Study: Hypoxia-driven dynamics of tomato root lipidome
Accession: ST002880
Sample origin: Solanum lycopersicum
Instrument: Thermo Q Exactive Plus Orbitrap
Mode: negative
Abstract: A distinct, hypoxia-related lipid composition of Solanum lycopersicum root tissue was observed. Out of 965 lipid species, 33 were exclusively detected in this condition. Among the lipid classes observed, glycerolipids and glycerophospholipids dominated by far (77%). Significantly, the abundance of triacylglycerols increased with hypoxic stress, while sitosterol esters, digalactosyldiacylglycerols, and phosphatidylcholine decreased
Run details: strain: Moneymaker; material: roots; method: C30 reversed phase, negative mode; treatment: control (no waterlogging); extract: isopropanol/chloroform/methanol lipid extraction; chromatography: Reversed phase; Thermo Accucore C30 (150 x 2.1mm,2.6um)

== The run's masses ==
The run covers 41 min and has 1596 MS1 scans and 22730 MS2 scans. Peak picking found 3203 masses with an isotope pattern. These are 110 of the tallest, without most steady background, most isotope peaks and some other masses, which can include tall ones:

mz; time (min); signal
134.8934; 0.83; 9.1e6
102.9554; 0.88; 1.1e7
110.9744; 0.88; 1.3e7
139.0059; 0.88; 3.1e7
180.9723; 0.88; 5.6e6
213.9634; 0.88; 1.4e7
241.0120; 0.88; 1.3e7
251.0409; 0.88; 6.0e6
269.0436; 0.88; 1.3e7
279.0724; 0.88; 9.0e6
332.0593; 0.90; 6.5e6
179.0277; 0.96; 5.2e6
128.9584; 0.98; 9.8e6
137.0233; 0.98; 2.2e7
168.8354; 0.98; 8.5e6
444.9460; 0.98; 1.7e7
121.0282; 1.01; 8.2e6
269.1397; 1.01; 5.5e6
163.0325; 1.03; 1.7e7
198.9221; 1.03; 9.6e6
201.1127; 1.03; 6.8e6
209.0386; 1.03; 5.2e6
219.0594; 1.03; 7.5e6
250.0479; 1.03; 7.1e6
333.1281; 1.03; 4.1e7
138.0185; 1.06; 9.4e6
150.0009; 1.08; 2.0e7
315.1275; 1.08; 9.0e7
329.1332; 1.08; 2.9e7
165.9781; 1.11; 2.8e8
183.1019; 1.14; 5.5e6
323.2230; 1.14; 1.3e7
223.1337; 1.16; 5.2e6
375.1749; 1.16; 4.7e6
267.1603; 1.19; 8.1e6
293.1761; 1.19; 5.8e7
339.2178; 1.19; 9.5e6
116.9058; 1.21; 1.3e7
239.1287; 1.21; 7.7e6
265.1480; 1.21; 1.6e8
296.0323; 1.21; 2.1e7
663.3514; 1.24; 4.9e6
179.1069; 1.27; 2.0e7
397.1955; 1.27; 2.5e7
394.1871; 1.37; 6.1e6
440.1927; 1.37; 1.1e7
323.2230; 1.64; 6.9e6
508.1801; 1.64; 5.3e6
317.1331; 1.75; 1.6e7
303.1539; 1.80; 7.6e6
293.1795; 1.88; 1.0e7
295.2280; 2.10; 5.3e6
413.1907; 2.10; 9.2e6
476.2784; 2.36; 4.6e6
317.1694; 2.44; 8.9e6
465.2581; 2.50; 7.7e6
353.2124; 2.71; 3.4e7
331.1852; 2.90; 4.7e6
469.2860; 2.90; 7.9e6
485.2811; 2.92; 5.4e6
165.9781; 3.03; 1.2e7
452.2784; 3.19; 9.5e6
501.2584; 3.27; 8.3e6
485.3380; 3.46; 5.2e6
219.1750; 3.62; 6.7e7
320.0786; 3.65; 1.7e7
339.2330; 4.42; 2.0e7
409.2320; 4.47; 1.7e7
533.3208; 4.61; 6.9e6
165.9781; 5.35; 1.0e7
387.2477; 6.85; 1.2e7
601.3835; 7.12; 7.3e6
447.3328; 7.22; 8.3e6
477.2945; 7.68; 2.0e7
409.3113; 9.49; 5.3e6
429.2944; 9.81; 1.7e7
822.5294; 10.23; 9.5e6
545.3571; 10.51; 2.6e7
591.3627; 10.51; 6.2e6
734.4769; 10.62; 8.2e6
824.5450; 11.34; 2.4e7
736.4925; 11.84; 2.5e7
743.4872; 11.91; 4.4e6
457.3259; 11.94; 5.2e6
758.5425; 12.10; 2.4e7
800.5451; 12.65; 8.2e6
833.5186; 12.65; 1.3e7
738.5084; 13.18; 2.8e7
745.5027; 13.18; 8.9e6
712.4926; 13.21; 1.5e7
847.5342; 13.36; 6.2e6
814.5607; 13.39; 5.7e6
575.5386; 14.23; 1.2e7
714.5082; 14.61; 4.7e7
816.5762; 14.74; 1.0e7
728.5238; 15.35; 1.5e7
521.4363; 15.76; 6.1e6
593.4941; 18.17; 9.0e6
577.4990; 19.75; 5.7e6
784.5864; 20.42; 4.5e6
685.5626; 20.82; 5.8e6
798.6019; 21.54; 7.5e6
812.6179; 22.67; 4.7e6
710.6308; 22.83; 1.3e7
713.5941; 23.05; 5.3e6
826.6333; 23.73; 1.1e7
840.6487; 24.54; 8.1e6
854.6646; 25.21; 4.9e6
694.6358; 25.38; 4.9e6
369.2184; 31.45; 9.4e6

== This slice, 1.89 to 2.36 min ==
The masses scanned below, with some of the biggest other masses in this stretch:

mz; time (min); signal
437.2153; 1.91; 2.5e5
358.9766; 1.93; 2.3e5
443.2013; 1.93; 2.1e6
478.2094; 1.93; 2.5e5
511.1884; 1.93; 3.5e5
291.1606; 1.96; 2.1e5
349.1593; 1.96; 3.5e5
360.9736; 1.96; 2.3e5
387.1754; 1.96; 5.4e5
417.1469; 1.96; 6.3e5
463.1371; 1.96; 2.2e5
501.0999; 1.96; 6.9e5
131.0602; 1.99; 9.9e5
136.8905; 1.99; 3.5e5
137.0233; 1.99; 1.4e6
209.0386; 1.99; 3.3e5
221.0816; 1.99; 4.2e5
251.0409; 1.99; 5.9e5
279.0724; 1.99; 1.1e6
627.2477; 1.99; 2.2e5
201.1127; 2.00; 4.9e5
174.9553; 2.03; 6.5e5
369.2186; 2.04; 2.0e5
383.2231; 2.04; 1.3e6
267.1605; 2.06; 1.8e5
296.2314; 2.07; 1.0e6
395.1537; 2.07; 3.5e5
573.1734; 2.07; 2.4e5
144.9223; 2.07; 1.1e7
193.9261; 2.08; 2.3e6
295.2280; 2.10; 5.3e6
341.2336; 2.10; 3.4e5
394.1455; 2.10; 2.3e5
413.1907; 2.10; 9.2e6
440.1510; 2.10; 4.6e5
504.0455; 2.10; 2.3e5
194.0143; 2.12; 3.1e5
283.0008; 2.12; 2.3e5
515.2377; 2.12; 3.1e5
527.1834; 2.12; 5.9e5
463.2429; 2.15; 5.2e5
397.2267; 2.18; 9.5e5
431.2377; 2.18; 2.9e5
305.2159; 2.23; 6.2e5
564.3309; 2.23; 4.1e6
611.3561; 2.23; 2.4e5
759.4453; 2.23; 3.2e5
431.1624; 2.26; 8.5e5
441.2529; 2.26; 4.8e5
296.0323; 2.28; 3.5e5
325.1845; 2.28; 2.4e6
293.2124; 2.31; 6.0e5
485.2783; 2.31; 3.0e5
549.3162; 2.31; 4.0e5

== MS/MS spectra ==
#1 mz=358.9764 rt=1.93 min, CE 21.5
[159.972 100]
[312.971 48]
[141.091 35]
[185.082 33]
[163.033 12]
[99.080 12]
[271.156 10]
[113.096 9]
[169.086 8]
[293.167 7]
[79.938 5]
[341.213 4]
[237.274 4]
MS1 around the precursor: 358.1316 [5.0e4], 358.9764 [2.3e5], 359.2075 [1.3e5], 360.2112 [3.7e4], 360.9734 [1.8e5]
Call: The ion is C14H10Cl3N2O3-.
Annotated peaks: 159.972: C6H4Cl2N- (C8H6ClNO3 lost); 163.033: C10H8Cl- (C4H2Cl2N2O3 lost); 312.971: C13H8Cl3N2O- (CH2O2 lost)

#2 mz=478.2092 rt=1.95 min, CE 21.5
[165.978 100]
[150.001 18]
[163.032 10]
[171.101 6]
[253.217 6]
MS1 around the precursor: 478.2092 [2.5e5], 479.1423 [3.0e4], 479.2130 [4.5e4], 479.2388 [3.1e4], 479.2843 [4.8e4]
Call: Formula: undetermined. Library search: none.

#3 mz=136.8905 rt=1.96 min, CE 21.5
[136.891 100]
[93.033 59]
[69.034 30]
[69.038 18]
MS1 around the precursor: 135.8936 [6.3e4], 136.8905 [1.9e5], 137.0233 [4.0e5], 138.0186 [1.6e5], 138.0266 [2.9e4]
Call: Reads as inorganic or metal-containing ion. This scan alone may not settle the call. The spectrum may be mixed.

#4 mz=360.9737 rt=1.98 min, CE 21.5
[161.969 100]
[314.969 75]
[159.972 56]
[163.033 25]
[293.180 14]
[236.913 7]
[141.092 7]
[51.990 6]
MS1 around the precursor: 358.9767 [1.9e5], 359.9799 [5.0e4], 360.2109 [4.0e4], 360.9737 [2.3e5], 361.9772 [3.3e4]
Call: The ion is C14H10Cl3N2O3-. The selected precursor is its M+2 isotope peak.

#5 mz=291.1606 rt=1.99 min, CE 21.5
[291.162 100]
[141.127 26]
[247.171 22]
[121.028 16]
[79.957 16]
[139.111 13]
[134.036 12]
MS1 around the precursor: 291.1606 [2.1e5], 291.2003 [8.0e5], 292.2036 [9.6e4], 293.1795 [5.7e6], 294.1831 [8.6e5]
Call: Best ion formula, uncertain: C17H23O4-. This scan alone may not settle the call. The spectrum may be mixed.

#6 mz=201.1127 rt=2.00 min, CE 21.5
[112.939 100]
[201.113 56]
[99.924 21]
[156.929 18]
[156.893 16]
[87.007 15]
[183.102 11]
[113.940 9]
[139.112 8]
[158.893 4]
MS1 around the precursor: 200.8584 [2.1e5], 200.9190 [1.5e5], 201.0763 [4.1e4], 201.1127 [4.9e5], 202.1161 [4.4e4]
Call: Ion C10H17O4-, likely [M-H]- of C10H18O4; structure open. The spectrum may be mixed.

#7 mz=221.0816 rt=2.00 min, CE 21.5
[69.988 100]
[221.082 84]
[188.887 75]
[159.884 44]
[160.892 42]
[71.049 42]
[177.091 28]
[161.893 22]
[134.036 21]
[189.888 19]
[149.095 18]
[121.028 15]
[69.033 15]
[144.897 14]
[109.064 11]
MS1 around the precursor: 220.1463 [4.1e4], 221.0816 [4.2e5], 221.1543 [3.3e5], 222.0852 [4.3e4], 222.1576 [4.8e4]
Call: Best ion formula, uncertain: C12H13O4-.

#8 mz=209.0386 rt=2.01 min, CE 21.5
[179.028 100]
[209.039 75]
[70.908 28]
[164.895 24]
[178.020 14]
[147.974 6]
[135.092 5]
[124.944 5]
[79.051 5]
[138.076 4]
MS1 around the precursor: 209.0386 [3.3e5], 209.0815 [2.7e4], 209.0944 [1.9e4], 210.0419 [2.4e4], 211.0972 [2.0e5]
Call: Losses from the precursor: CH2O to 179.028. Formula: undetermined. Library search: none.

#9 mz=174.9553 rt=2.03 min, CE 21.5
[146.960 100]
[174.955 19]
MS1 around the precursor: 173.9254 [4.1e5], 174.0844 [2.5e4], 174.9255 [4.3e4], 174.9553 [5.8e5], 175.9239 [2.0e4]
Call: Reads as inorganic or metal-containing ion.

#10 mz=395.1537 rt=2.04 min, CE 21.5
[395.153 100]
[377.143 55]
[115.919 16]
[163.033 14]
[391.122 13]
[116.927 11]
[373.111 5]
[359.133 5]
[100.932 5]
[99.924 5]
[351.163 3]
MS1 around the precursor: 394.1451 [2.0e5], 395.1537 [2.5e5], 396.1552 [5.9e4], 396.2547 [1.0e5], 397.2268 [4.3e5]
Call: Losses from the precursor: H2O to 377.143. Candidate ion formulas, none certain: C20H27O6S- 0.53; C22H24N2O3P- 0.47. Top candidate: [M-H]- of C20H28O6S. If C20H27O6S-: peaks explained: 377.143 C20H25O5S-, 359.133 C20H23O4S-, 351.163 C19H27O4S-. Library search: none.

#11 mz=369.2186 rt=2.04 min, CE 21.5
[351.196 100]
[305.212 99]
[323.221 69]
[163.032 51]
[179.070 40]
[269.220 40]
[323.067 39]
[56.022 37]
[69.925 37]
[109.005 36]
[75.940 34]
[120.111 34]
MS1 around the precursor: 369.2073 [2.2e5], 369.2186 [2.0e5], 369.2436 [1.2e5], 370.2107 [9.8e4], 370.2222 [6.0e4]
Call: Best ion formula, uncertain: C22H29N2O3-. This scan alone may not settle the call. The spectrum may be mixed.

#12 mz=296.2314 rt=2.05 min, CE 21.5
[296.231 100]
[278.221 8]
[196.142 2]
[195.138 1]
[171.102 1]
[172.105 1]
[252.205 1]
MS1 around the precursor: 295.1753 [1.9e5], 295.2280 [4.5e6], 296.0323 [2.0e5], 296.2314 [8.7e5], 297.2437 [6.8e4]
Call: The ion is C18H31O3-. The selected precursor is its M+1 isotope peak.

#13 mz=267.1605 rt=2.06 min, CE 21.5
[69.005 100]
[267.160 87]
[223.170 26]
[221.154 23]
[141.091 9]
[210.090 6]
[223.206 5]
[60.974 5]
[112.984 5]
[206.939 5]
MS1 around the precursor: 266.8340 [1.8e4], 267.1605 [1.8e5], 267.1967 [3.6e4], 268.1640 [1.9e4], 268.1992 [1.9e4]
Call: The ion is C15H23O4-. This scan alone may not settle the call.

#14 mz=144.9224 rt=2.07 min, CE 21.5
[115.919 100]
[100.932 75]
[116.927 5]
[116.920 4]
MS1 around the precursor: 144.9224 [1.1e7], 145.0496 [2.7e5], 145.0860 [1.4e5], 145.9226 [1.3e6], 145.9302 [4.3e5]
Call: Reads as inorganic or metal-containing ion.

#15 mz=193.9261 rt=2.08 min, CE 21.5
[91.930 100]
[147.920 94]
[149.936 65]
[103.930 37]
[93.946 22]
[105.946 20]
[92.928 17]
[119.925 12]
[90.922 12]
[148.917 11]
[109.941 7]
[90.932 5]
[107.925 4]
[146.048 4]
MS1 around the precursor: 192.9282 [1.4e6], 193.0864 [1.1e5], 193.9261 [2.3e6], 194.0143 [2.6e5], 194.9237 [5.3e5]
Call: Reads as inorganic or metal-containing ion.

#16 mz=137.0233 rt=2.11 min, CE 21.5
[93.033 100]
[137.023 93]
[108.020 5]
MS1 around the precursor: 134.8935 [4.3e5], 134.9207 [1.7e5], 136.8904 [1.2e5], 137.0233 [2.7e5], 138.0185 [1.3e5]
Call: Reads as inorganic or metal-containing ion. This scan alone may not settle the call.

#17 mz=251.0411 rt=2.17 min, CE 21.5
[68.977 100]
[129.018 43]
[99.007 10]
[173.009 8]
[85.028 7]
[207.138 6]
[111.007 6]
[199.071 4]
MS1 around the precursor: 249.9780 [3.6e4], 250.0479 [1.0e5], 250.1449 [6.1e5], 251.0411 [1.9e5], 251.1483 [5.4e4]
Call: The ion is C8H11O9-. This scan alone may not settle the call.

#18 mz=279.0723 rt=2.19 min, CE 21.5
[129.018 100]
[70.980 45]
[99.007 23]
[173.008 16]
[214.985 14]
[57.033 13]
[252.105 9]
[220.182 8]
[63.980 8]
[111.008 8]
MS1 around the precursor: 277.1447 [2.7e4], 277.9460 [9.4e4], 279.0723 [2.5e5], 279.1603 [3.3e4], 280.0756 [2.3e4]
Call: The ion is C10H15O9-. This scan alone may not settle the call.

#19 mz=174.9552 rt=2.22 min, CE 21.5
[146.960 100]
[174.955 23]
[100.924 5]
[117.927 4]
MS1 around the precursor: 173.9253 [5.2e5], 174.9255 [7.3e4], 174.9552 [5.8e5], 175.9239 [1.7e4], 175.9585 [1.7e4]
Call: Reads as inorganic or metal-containing ion.

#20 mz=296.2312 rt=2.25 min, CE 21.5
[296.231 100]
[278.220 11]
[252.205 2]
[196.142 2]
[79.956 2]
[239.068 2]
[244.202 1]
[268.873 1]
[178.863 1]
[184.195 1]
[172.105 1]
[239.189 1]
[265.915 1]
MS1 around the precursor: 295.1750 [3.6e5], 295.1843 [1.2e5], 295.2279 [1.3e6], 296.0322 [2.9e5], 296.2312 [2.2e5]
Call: The ion is C18H31O3-. The selected precursor is its M+1 isotope peak. The spectrum may be mixed.

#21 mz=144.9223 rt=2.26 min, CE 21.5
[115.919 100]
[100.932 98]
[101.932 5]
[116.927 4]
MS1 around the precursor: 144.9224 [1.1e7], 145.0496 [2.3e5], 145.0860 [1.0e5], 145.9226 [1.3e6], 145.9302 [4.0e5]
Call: Reads as inorganic or metal-containing ion.

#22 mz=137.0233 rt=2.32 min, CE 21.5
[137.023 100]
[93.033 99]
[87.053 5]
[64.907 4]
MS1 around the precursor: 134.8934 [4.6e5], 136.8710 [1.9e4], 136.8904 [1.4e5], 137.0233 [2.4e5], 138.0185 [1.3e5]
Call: Reads as inorganic or metal-containing ion. This scan alone may not settle the call.

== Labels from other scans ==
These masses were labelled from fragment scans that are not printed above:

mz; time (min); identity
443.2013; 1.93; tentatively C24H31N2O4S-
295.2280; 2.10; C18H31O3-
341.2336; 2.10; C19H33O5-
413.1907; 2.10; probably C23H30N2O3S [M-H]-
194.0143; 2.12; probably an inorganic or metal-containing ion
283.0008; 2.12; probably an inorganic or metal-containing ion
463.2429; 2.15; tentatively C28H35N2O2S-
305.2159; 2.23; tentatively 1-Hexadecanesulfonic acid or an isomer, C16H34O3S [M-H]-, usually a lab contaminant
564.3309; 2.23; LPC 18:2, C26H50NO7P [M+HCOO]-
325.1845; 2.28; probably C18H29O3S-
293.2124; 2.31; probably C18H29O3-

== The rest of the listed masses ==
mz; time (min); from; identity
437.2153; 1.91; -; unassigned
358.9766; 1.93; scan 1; C14H10Cl3N2O3-
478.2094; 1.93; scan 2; unassigned
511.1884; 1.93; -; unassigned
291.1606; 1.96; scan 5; tentatively C17H23O4- (the spectrum may be mixed)
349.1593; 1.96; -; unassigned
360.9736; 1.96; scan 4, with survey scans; probably an isotope peak of 358.9766
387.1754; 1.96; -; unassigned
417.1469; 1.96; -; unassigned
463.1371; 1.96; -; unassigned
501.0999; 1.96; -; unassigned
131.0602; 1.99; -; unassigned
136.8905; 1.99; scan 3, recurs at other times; probably an inorganic or metal-containing ion (perhaps background, or a peak's tail)
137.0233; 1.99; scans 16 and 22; probably an inorganic or metal-containing ion
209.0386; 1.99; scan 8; unassigned
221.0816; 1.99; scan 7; tentatively C12H13O4-
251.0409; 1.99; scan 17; probably C8H11O9-
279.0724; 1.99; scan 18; probably C10H15O9-
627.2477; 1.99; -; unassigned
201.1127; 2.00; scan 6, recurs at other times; probably C10H18O4 [M-H]- (the spectrum may be mixed) (perhaps background, or a peak's tail)
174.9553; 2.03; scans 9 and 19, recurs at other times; probably an inorganic or metal-containing ion (perhaps background, or a peak's tail)
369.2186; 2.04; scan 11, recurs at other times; tentatively C22H29N2O3- (the spectrum may be mixed) (perhaps background, or a peak's tail)
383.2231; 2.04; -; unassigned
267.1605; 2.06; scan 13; probably C15H23O4-
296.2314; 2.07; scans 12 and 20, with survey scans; probably an isotope peak of 295.2280
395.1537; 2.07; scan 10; unassigned
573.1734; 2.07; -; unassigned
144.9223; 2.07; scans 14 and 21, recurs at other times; probably an inorganic or metal-containing ion (perhaps background, or a peak's tail)
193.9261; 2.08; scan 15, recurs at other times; probably an inorganic or metal-containing ion (perhaps background, or a peak's tail)
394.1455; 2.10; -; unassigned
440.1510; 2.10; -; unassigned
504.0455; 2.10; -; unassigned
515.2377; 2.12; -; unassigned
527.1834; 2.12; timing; probably [M+CF3COO]- of the molecule that gives 413.1907 (C23H30N2O3S)
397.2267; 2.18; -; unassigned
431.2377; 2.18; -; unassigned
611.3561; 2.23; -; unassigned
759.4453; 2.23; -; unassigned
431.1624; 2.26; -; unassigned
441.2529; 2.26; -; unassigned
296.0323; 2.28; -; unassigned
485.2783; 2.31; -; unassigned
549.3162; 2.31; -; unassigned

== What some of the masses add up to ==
- At 2.10 min, 2 masses probably come from one molecule, C23H30N2O3S: 413.1907 [M-H]- and 527.1834 [M+CF3COO]-.